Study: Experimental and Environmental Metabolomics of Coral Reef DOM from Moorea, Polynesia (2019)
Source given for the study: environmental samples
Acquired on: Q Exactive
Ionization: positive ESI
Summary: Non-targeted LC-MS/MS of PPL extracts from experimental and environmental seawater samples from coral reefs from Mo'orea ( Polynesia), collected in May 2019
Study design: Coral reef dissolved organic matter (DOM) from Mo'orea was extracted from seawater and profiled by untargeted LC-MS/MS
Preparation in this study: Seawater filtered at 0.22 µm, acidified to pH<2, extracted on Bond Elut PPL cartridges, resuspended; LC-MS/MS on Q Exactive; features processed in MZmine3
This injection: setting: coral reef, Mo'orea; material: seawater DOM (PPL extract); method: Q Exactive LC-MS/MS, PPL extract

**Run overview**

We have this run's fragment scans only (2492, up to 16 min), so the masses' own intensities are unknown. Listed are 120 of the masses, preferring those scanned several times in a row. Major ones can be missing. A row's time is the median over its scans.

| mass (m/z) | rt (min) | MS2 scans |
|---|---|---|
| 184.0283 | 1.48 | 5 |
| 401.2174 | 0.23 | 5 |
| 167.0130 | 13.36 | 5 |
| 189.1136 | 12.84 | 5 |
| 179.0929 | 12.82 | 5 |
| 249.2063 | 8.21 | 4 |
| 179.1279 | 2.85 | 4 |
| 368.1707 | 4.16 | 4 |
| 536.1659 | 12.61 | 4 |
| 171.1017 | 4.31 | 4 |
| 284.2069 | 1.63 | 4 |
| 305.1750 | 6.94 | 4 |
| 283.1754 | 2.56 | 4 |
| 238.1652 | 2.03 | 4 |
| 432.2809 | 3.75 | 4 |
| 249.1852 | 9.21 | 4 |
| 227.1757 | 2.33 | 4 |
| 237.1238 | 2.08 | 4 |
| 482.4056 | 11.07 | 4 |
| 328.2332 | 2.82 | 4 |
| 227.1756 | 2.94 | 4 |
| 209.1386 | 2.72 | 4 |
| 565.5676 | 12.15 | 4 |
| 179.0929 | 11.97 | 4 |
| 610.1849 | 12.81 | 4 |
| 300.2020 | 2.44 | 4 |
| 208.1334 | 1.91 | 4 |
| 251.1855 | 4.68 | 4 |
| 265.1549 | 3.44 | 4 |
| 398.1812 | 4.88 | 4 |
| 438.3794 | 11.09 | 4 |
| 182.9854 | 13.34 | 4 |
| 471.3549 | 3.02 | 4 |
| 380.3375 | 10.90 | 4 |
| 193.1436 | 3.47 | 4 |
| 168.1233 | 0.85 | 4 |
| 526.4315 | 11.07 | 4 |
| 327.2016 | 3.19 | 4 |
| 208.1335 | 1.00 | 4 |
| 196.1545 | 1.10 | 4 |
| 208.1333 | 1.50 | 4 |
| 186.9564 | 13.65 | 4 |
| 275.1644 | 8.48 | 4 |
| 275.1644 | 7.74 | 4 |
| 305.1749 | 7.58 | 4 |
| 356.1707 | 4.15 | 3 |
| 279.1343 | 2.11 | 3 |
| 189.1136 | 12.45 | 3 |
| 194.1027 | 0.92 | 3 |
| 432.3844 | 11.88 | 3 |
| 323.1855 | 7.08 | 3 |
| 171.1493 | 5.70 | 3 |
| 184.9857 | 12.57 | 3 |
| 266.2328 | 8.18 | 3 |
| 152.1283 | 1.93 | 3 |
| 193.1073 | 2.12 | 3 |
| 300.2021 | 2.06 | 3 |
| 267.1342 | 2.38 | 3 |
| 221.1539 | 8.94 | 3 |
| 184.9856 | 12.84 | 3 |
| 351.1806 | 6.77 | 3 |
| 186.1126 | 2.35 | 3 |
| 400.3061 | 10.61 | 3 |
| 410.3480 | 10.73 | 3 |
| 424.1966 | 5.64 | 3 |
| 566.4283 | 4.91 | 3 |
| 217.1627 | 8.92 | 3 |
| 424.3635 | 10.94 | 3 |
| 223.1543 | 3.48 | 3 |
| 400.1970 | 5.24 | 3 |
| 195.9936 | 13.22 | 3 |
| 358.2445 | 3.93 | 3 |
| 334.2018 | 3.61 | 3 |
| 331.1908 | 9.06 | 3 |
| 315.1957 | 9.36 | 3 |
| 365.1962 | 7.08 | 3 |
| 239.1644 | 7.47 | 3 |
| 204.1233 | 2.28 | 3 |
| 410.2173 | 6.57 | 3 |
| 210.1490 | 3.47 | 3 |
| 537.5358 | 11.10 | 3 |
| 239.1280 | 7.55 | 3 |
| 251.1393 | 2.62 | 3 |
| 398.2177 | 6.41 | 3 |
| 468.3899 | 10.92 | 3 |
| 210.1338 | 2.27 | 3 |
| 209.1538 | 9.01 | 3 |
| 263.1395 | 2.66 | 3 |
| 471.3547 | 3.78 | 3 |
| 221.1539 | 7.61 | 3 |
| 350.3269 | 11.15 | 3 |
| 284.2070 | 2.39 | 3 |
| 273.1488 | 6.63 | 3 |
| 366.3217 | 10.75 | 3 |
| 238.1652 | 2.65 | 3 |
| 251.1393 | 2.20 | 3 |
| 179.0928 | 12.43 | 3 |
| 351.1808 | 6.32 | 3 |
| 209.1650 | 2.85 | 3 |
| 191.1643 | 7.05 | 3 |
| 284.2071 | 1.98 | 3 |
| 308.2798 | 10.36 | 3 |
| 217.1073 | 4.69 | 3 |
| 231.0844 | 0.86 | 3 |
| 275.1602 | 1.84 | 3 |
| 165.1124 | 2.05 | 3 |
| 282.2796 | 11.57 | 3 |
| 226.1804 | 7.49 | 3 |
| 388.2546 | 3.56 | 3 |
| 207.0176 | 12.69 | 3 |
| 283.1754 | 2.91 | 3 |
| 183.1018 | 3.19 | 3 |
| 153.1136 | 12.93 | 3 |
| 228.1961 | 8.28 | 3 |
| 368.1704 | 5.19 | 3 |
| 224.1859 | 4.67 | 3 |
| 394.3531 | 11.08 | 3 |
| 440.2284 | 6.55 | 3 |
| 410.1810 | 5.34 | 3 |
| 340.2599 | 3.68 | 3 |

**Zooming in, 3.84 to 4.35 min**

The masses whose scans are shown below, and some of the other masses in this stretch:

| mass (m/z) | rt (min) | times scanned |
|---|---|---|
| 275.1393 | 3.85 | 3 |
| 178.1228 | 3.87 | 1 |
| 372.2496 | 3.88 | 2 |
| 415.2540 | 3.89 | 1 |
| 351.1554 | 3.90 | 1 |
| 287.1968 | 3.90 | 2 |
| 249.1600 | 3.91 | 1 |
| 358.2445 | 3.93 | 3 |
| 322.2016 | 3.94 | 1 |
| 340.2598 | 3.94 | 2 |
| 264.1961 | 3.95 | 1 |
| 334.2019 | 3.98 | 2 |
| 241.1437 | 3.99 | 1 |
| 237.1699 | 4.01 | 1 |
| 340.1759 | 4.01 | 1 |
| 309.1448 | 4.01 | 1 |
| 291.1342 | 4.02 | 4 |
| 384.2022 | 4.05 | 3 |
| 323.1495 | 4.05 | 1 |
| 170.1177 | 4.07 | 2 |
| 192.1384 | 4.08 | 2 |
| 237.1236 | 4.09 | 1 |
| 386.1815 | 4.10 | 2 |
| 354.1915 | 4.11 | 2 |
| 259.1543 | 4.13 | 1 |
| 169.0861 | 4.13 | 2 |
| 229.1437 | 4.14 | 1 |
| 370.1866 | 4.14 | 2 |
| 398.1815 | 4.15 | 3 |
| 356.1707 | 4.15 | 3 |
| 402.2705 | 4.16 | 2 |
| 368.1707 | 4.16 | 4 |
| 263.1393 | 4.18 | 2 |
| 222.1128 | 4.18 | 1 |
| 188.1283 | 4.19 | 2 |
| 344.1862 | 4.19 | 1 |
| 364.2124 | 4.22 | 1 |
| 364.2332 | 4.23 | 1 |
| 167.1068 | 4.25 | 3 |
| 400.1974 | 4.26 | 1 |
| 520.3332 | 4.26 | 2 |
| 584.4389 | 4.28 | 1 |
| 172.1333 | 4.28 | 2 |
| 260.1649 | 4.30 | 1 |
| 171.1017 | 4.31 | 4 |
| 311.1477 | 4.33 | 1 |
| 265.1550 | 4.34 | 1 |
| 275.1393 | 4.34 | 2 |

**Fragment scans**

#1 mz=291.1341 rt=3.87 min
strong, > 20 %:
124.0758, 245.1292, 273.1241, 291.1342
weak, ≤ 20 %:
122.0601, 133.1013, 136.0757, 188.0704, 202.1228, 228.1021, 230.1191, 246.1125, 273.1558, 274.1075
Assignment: Composition C15H19N2O4+; not identified further.
Peaks: 291.1342 = C15H19N2O4+ (precursor) | 274.1075 = C15H16NO4+ (NH3 lost) | 273.1241 = C15H17N2O3+ (H2O lost) | 246.1125 = C14H16NO3+ (CH3NO lost) | 245.1292 = C14H17N2O2+ (CH2O2 lost) | 228.1021 = C14H14NO2+ (CH5NO2 lost) | 202.1228 = C13H16NO+ (C2H3NO3 lost) | 188.0704 = C11H10NO2+ | 136.0757 = C8H10NO+ | 124.0758 = C7H10NO+ | 122.0601 = C7H8NO+

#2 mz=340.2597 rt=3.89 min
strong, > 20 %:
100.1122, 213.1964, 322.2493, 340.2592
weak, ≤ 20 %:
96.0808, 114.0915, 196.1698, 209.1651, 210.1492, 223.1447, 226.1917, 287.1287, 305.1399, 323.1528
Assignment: Ion C18H34N3O3+, likely [M+H]+ of C18H33N3O3; structure open.
Peaks: 340.2592 = C18H34N3O3+ (precursor) | 322.2493 = C18H32N3O2+ (H2O lost) | 226.1917 = C12H24N3O+ | 223.1447 = C12H19N2O2+ | 213.1964 = C12H25N2O+ | 210.1492 = C12H20NO2+ | 209.1651 = C12H21N2O+ | 196.1698 = C12H22NO+ | 114.0915 = C6H12NO+ | 100.1122 = C6H14N+ | 96.0808 = C6H10N+
Candidates for C18H33N3O3 [M+H]+, with the chance of each: 17% O=C1CCCCCNC(=O)CCCCC(=O)NCCCCCCN1 (in silico) | 12% O=C1CCCCCNC(=O)CCCCCNC(=O)CCCCCN1 | 71% something else

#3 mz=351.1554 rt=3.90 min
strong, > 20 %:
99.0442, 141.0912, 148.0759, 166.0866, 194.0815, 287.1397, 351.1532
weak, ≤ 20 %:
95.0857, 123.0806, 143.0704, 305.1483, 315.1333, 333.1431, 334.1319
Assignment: Composition C17H23N2O6+; not identified further.
Peaks: 351.1532 = C17H23N2O6+ (precursor) | 315.1333 = C17H19N2O4+ (2 H2O lost) | 287.1397 = C16H19N2O3+ (CH2O2 + H2O lost) | 194.0815 = C10H12NO3+ | 166.0866 = C9H12NO2+ | 148.0759 = C9H10NO+ | 143.0704 = C7H11O3+ | 141.0912 = C8H13O2+ | 123.0806 = C8H11O+ | 99.0442 = C5H7O2+ | 95.0857 = C7H11+

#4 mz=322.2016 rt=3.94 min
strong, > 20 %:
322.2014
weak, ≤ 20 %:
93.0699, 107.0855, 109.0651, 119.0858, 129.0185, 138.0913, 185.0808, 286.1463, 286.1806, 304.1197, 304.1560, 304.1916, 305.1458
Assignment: Ion formula probably C18H28NO4+.
Peaks: 322.2014 = C18H28NO4+ (precursor) | 304.1916 = C18H26NO3+ (H2O lost) | 286.1806 = C18H24NO2+ (2 H2O lost) | 185.0808 = C9H13O4+ | 138.0913 = C8H12NO+ | 129.0185 = C5H5O4+ | 119.0858 = C9H11+ | 109.0651 = C7H9O+ | 107.0855 = C8H11+ | 93.0699 = C7H9+

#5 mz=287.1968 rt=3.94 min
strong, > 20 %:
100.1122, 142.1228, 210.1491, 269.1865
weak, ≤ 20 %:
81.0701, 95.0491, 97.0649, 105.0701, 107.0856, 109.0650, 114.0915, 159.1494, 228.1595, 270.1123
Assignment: Ion C14H27N2O4+, likely [M+H]+ of C14H26N2O4; structure open. Class: Fatty Acyls.
Peaks: 269.1865 = C14H25N2O3+ (H2O lost) | 228.1595 = C12H22NO3+ (C2H5NO lost) | 210.1491 = C12H20NO2+ (C2H7NO2 lost) | 159.1494 = C8H19N2O+ | 142.1228 = C8H16NO+ | 114.0915 = C6H12NO+ | 109.0650 = C7H9O+ | 107.0856 = C8H11+ | 105.0701 = C8H9+ | 100.1122 = C6H14N+ | 97.0649 = C6H9O+ | 95.0491 = C6H7O+ | 81.0701 = C6H9+
Candidates for C14H26N2O4 [M+H]+, with the chance of each: 17% CC(=O)NCCCCCCNC(=O)CCCCC(=O)O (in silico) | 83% something else

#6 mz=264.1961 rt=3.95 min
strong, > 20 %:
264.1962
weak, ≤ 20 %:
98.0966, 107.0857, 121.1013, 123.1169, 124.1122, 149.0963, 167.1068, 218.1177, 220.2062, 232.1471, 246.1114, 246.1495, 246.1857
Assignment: Composition C16H26NO2+; not identified further.
Peaks: 264.1962 = C16H26NO2+ (precursor) | 246.1857 = C16H24NO+ (H2O lost) | 220.2062 = C15H26N+ (CO2 lost) | 167.1068 = C10H15O2+ (C6H11N lost) | 149.0963 = C10H13O+ | 124.1122 = C8H14N+ | 123.1169 = C9H15+ | 107.0857 = C8H11+ | 98.0966 = C6H12N+

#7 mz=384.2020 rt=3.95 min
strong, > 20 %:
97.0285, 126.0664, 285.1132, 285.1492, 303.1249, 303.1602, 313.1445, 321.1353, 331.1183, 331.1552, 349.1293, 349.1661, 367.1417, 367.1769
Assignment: Ion C19H30NO7+, likely [M+NH4]+ of C19H26O7; structure open.

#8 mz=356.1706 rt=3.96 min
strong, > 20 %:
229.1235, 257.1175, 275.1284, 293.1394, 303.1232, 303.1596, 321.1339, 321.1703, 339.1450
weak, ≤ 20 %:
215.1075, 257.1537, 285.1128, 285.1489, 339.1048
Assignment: Ion C17H26NO7+, likely [M+NH4]+ of C17H22O7; structure open.
Peaks: 339.1450 = C17H23O7+ (NH3 lost) | 321.1339 = C17H21O6+ (H2O + NH3 lost) | 303.1232 = C17H19O5+ (2 H2O + NH3 lost) | 293.1394 = C16H21O5+ (CH5NO2 lost) | 285.1128 = C17H17O4+ | 275.1284 = C16H19O4+ | 257.1175 = C16H17O3+ | 229.1235 = C15H17O2+ | 215.1075 = C14H15O2+

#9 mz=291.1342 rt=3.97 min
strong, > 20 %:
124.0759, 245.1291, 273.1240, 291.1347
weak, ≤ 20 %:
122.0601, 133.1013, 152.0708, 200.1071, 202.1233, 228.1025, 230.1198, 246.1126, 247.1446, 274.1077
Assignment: Composition C15H19N2O4+; not identified further.
Peaks: 291.1347 = C15H19N2O4+ (precursor) | 274.1077 = C15H16NO4+ (NH3 lost) | 273.1240 = C15H17N2O3+ (H2O lost) | 247.1446 = C14H19N2O2+ (CO2 lost) | 246.1126 = C14H16NO3+ (CH3NO lost) | 245.1291 = C14H17N2O2+ (CH2O2 lost) | 228.1025 = C14H14NO2+ (CH5NO2 lost) | 202.1233 = C13H16NO+ (C2H3NO3 lost) | 200.1071 = C13H14NO+ (C2H5NO3 lost) | 152.0708 = C8H10NO2+ | 124.0759 = C7H10NO+ | 122.0601 = C7H8NO+

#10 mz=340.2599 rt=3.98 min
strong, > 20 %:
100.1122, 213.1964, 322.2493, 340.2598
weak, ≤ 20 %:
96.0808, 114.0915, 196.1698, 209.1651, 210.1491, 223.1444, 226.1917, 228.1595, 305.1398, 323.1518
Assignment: Ion C18H34N3O3+, likely [M+H]+ of C18H33N3O3; structure open.
Peaks: 340.2598 = C18H34N3O3+ (precursor) | 322.2493 = C18H32N3O2+ (H2O lost) | 228.1595 = C12H22NO3+ | 226.1917 = C12H24N3O+ | 223.1444 = C12H19N2O2+ | 213.1964 = C12H25N2O+ | 210.1491 = C12H20NO2+ | 209.1651 = C12H21N2O+ | 196.1698 = C12H22NO+ | 114.0915 = C6H12NO+ | 100.1122 = C6H14N+ | 96.0808 = C6H10N+
Candidates for C18H33N3O3 [M+H]+, with the chance of each: 17% O=C1CCCCCNC(=O)CCCCC(=O)NCCCCCCN1 (in silico) | 12% O=C1CCCCCNC(=O)CCCCCNC(=O)CCCCCN1 | 71% something else

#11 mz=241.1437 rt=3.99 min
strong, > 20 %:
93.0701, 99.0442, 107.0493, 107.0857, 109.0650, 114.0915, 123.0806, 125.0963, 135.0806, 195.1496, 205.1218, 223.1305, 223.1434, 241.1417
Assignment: Mass differences fit 2 H2O to 205.1218. Low-mass fragments fit 135.0806 C9H11O+, 125.0963 C8H13O+, 123.0806 C8H11O+, 109.0650 C7H9O+, 107.0857 C8H11+, 107.0493 C7H7O+, 99.0442 C5H7O2+, 93.0701 C7H9+. Formula: undetermined. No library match.

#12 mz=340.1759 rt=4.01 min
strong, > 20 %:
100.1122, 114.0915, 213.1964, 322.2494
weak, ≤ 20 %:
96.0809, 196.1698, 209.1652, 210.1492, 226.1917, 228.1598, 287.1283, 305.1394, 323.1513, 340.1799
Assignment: Composition C17H26NO6+; not identified further.

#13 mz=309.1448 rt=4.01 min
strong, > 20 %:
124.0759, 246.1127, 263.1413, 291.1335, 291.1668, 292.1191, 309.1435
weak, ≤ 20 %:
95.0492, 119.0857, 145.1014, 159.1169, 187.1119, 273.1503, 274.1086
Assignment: Composition C15H21N2O5+; not identified further.
Peaks: 309.1435 = C15H21N2O5+ (precursor) | 292.1191 = C15H18NO5+ (NH3 lost) | 291.1335 = C15H19N2O4+ (H2O lost) | 274.1086 = C15H16NO4+ (H2O + NH3 lost) | 246.1127 = C14H16NO3+ (CH5NO2 lost) | 187.1119 = C13H15O+ | 159.1169 = C12H15+ | 124.0759 = C7H10NO+ | 119.0857 = C9H11+ | 95.0492 = C6H7O+

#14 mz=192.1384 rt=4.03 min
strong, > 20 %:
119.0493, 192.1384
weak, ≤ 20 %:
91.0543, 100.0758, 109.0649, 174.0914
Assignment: Composition C12H18NO+; not identified further. Class: Benzene and substituted derivatives.
Peaks: 192.1384 = C12H18NO+ (precursor) | 119.0493 = C8H7O+ (C4H11N lost) | 100.0758 = C5H10NO+ (C7H8 lost) | 91.0543 = C7H7+

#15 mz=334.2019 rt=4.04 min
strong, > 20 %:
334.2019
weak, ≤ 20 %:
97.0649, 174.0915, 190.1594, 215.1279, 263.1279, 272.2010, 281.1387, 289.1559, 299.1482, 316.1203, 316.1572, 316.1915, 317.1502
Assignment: Ion C19H28NO4+, likely [M+H]+ of C19H27NO4; structure open.
Peaks: 334.2019 = C19H28NO4+ (precursor) | 316.1915 = C19H26NO3+ (H2O lost) | 272.2010 = C18H26NO+ (CH2O3 lost) | 263.1279 = C15H19O4+ (C4H9N lost) | 215.1279 = C11H19O4+ | 190.1594 = C13H20N+ | 174.0915 = C11H12NO+ | 97.0649 = C6H9O+

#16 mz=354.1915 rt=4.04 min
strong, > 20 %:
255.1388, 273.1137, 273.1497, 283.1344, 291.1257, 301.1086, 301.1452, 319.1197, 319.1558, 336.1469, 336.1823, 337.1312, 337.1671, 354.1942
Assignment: Formula: undetermined. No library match.

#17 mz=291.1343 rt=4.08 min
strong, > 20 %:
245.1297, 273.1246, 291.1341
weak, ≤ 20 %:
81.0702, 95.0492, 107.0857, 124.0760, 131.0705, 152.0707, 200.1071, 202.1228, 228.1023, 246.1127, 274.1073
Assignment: Composition C15H19N2O4+; not identified further.
Peaks: 291.1341 = C15H19N2O4+ (precursor) | 274.1073 = C15H16NO4+ (NH3 lost) | 273.1246 = C15H17N2O3+ (H2O lost) | 246.1127 = C14H16NO3+ (CH3NO lost) | 245.1297 = C14H17N2O2+ (CH2O2 lost) | 228.1023 = C14H14NO2+ (CH5NO2 lost) | 202.1228 = C13H16NO+ (C2H3NO3 lost) | 200.1071 = C13H14NO+ (C2H5NO3 lost) | 152.0707 = C8H10NO2+ | 131.0705 = C6H11O3+ | 124.0760 = C7H10NO+ | 107.0857 = C8H11+ | 95.0492 = C6H7O+ | 81.0702 = C6H9+

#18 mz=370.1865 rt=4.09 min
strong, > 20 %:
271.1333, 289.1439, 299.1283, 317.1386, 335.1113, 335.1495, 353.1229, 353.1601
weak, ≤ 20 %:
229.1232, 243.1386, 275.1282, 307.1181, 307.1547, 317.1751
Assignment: Ion C18H28NO7+, likely [M+NH4]+ of C18H24O7; structure open.
Peaks: 353.1601 = C18H25O7+ (NH3 lost) | 335.1495 = C18H23O6+ (H2O + NH3 lost) | 317.1386 = C18H21O5+ (2 H2O + NH3 lost) | 307.1547 = C17H23O5+ (CH5NO2 lost) | 307.1181 = C16H19O6+ | 299.1283 = C18H19O4+ | 289.1439 = C17H21O4+ | 275.1282 = C16H19O4+ | 271.1333 = C17H19O3+ | 243.1386 = C16H19O2+ | 229.1232 = C15H17O2+

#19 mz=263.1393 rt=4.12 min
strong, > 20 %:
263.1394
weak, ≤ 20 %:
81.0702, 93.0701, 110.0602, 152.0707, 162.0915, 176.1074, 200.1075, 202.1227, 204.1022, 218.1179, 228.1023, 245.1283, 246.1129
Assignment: Composition C14H19N2O3+; not identified further.
Peaks: 263.1394 = C14H19N2O3+ (precursor) | 246.1129 = C14H16NO3+ (NH3 lost) | 245.1283 = C14H17N2O2+ (H2O lost) | 228.1023 = C14H14NO2+ (H2O + NH3 lost) | 218.1179 = C13H16NO2+ (CH3NO lost) | 204.1022 = C12H14NO2+ (C2H5NO lost) | 202.1227 = C13H16NO+ (CH3NO2 lost) | 200.1075 = C13H14NO+ (CH5NO2 lost) | 176.1074 = C11H14NO+ (C3H5NO2 lost) | 162.0915 = C10H12NO+ | 152.0707 = C8H10NO2+ | 110.0602 = C6H8NO+ | 93.0701 = C7H9+ | 81.0702 = C6H9+

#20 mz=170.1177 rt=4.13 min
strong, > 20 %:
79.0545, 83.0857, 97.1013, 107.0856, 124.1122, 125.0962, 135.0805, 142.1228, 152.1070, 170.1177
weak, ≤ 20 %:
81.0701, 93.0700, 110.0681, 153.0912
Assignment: Composition C9H16NO2+; not identified further.
Peaks: 170.1177 = C9H16NO2+ (precursor) | 153.0912 = C9H13O2+ (NH3 lost) | 152.1070 = C9H14NO+ (H2O lost) | 142.1228 = C8H16NO+ (CO lost) | 135.0805 = C9H11O+ (H2O + NH3 lost) | 125.0962 = C8H13O+ (CH3NO lost) | 124.1122 = C8H14N+ (CH2O2 lost) | 107.0856 = C8H11+ (CH5NO2 lost) | 97.1013 = C7H13+ (C2H3NO2 lost) | 93.0700 = C7H9+ (C2H7NO2 lost) | 83.0857 = C6H11+ (C3H5NO2 lost) | 81.0701 = C6H9+ (C3H7NO2 lost) | 79.0545 = C6H7+ (C3H9NO2 lost)

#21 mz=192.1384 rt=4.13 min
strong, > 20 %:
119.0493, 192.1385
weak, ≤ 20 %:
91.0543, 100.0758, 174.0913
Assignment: Composition C12H18NO+; not identified further.
Peaks: 192.1385 = C12H18NO+ (precursor) | 119.0493 = C8H7O+ (C4H11N lost) | 100.0758 = C5H10NO+ (C7H8 lost)

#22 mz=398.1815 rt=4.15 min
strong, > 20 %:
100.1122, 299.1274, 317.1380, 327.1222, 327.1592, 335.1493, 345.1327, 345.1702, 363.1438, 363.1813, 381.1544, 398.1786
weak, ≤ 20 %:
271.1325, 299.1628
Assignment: Composition C19H28NO8+; not identified further.
Peaks: 398.1786 = C19H28NO8+ (precursor) | 381.1544 = C19H25O8+ (NH3 lost) | 363.1438 = C19H23O7+ (H2O + NH3 lost) | 345.1327 = C19H21O6+ (2 H2O + NH3 lost) | 335.1493 = C18H23O6+ (CH5NO2 lost) | 327.1222 = C19H19O5+ | 317.1380 = C18H21O5+ | 299.1274 = C18H19O4+ | 271.1325 = C17H19O3+

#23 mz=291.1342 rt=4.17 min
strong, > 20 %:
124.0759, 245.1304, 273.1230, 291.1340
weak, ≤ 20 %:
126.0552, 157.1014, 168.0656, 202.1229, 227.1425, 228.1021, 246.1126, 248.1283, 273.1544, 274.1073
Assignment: Composition C15H19N2O4+; not identified further.
Peaks: 291.1340 = C15H19N2O4+ (precursor) | 274.1073 = C15H16NO4+ (NH3 lost) | 273.1230 = C15H17N2O3+ (H2O lost) | 248.1283 = C14H18NO3+ (HNCO lost) | 246.1126 = C14H16NO3+ (CH3NO lost) | 228.1021 = C14H14NO2+ (CH5NO2 lost) | 202.1229 = C13H16NO+ (C2H3NO3 lost) | 168.0656 = C8H10NO3+ | 157.1014 = C12H13+ | 126.0552 = C6H8NO2+ | 124.0759 = C7H10NO+

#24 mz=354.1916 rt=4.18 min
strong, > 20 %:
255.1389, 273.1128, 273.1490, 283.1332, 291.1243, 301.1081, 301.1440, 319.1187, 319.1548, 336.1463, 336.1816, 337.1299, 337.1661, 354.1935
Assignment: Composition C18H28NO6+; not identified further.
Peaks: 354.1935 = C18H28NO6+ (precursor) | 336.1816 = C18H26NO5+ (H2O lost) | 319.1548 = C18H23O5+ (H2O + NH3 lost) | 301.1440 = C18H21O4+ (2 H2O + NH3 lost) | 283.1332 = C18H19O3+ | 273.1490 = C17H21O3+ | 273.1128 = C16H17O4+ | 255.1389 = C17H19O2+

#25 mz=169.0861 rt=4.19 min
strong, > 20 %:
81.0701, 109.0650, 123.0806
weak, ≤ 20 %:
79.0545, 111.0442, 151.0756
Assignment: Level 3: related to the [M+H-H2O]+ ion of Vanylglycol, COc1cc(C(O)CO)ccc1O, with +H2 (+2.0157 Da). Ion formula C9H13O3+. Treat the relationship as a lead only.
Peaks: 151.0756 = C9H11O2+ (H2O lost) | 123.0806 = C8H11O+ (CH2O2 lost) | 111.0442 = C6H7O2+ (C3H6O lost) | 109.0650 = C7H9O+ (C2H4O2 lost) | 81.0701 = C6H9+ (C3H4O3 lost) | 79.0545 = C6H7+ (C3H6O3 lost)

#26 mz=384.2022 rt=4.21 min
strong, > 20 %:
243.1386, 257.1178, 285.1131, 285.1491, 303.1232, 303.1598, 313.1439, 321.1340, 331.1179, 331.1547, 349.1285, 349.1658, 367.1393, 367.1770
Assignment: Ion C19H30NO7+, likely [M+NH4]+ of C19H26O7; structure open.
Peaks: 349.1658 = C19H25O6+ (H2O + NH3 lost) | 331.1547 = C19H23O5+ (2 H2O + NH3 lost) | 321.1340 = C17H21O6+ | 313.1439 = C19H21O4+ | 303.1598 = C18H23O4+ | 303.1232 = C17H19O5+ | 285.1491 = C18H21O3+ | 285.1131 = C17H17O4+ | 257.1178 = C16H17O3+ | 243.1386 = C16H19O2+

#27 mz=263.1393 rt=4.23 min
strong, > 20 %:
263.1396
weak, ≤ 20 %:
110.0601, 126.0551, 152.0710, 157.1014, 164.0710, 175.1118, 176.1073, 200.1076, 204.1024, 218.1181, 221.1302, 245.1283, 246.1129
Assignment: Composition C14H19N2O3+; not identified further. Possibly formed in the source.
Peaks: 263.1396 = C14H19N2O3+ (precursor) | 246.1129 = C14H16NO3+ (NH3 lost) | 245.1283 = C14H17N2O2+ (H2O lost) | 218.1181 = C13H16NO2+ (CH3NO lost) | 204.1024 = C12H14NO2+ (C2H5NO lost) | 200.1076 = C13H14NO+ (CH5NO2 lost) | 176.1073 = C11H14NO+ (C3H5NO2 lost) | 175.1118 = C12H15O+ (C2H4N2O2 lost) | 164.0710 = C9H10NO2+ (C5H9NO lost) | 157.1014 = C12H13+ | 152.0710 = C8H10NO2+ | 126.0551 = C6H8NO2+ | 110.0601 = C6H8NO+

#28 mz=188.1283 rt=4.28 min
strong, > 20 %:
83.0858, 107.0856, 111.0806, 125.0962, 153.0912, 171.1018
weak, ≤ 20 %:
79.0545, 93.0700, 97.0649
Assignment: Composition C9H18NO3+; not identified further. Class: Lactones.
Peaks: 171.1018 = C9H15O3+ (NH3 lost) | 153.0912 = C9H13O2+ (H2O + NH3 lost) | 125.0962 = C8H13O+ (CH5NO2 lost) | 111.0806 = C7H11O+ (C2H7NO2 lost) | 107.0856 = C8H11+ | 97.0649 = C6H9O+ (C3H9NO2 lost) | 93.0700 = C7H9+ | 83.0858 = C6H11+ | 79.0545 = C6H7+

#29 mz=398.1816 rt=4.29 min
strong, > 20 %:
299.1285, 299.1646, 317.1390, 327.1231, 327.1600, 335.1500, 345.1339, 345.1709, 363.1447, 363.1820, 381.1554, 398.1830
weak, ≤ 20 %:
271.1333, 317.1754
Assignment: Composition C19H28NO8+; not identified further.
Peaks: 398.1830 = C19H28NO8+ (precursor) | 381.1554 = C19H25O8+ (NH3 lost) | 363.1447 = C19H23O7+ (H2O + NH3 lost) | 345.1339 = C19H21O6+ (2 H2O + NH3 lost) | 335.1500 = C18H23O6+ (CH5NO2 lost) | 327.1231 = C19H19O5+ | 317.1390 = C18H21O5+ | 299.1285 = C18H19O4+ | 271.1333 = C17H19O3+

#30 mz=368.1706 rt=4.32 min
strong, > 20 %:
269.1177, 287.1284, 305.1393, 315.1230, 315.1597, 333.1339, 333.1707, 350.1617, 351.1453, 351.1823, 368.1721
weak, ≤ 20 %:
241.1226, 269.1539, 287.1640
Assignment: Ion C18H26NO7+, likely [M+NH4]+ of C18H22O7; structure open.
Peaks: 368.1721 = C18H26NO7+ (precursor) | 351.1453 = C18H23O7+ (NH3 lost) | 333.1339 = C18H21O6+ (H2O + NH3 lost) | 315.1230 = C18H19O5+ (2 H2O + NH3 lost) | 305.1393 = C17H21O5+ (CH5NO2 lost) | 287.1284 = C17H19O4+ | 269.1177 = C17H17O3+ | 241.1226 = C16H17O2+

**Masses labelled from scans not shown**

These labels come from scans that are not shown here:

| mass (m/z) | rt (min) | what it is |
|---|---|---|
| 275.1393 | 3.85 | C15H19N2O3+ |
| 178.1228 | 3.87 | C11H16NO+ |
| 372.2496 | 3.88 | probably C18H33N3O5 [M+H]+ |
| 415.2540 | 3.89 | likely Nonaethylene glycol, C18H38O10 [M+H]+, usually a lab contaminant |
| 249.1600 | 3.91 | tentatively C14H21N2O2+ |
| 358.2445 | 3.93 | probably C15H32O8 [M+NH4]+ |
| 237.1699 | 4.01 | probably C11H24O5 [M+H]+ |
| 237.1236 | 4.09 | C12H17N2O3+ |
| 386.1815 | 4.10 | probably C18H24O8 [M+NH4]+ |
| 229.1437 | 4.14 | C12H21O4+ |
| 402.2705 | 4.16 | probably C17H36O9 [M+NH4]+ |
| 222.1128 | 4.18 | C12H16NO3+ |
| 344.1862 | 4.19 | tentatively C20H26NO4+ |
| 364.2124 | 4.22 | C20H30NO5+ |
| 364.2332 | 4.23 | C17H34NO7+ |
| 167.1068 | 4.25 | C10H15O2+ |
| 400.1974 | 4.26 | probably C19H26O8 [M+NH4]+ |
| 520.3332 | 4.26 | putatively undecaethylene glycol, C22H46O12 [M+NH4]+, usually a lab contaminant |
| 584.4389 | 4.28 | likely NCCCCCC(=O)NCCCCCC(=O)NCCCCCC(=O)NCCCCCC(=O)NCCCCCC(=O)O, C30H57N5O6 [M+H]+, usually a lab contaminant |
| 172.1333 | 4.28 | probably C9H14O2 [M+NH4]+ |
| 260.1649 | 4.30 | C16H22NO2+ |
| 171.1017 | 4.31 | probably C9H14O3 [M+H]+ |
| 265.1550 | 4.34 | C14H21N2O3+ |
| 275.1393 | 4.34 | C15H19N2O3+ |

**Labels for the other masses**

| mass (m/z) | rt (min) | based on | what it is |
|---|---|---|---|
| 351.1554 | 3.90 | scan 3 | C17H23N2O6+ |
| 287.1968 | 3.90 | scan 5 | probably C14H26N2O4 [M+H]+ |
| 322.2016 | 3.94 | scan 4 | tentatively C18H28NO4+ |
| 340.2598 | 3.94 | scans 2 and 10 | probably C18H33N3O3 [M+H]+ |
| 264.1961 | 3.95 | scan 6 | C16H26NO2+ |
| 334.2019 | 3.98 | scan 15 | probably C19H27NO4 [M+H]+ |
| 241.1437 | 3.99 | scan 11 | not assigned |
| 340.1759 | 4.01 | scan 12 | probably C17H26NO6+ |
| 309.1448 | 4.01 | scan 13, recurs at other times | C15H21N2O5+ (perhaps background, or a peak's tail) |
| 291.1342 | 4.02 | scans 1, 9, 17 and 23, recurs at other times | C15H19N2O4+ (perhaps background, or a peak's tail) |
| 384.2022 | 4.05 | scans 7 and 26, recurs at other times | probably C19H26O7 [M+NH4]+ (perhaps background, or a peak's tail) |
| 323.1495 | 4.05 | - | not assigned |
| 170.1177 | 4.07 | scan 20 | C9H16NO2+ |
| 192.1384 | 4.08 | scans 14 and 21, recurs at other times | C12H18NO+ (perhaps background, or a peak's tail) |
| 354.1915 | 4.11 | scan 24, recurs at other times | C18H28NO6+ (perhaps background, or a peak's tail) |
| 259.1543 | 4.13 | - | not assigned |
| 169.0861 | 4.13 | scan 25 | C9H13O3+ |
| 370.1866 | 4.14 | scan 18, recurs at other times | probably C18H24O7 [M+NH4]+ (perhaps background, or a peak's tail) |
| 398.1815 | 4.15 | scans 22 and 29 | C19H28NO8+ |
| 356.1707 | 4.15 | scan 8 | probably C17H22O7 [M+NH4]+ |
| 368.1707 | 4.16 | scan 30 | probably C18H22O7 [M+NH4]+ |
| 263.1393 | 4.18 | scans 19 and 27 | C14H19N2O3+ |
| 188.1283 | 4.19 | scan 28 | C9H18NO3+ |
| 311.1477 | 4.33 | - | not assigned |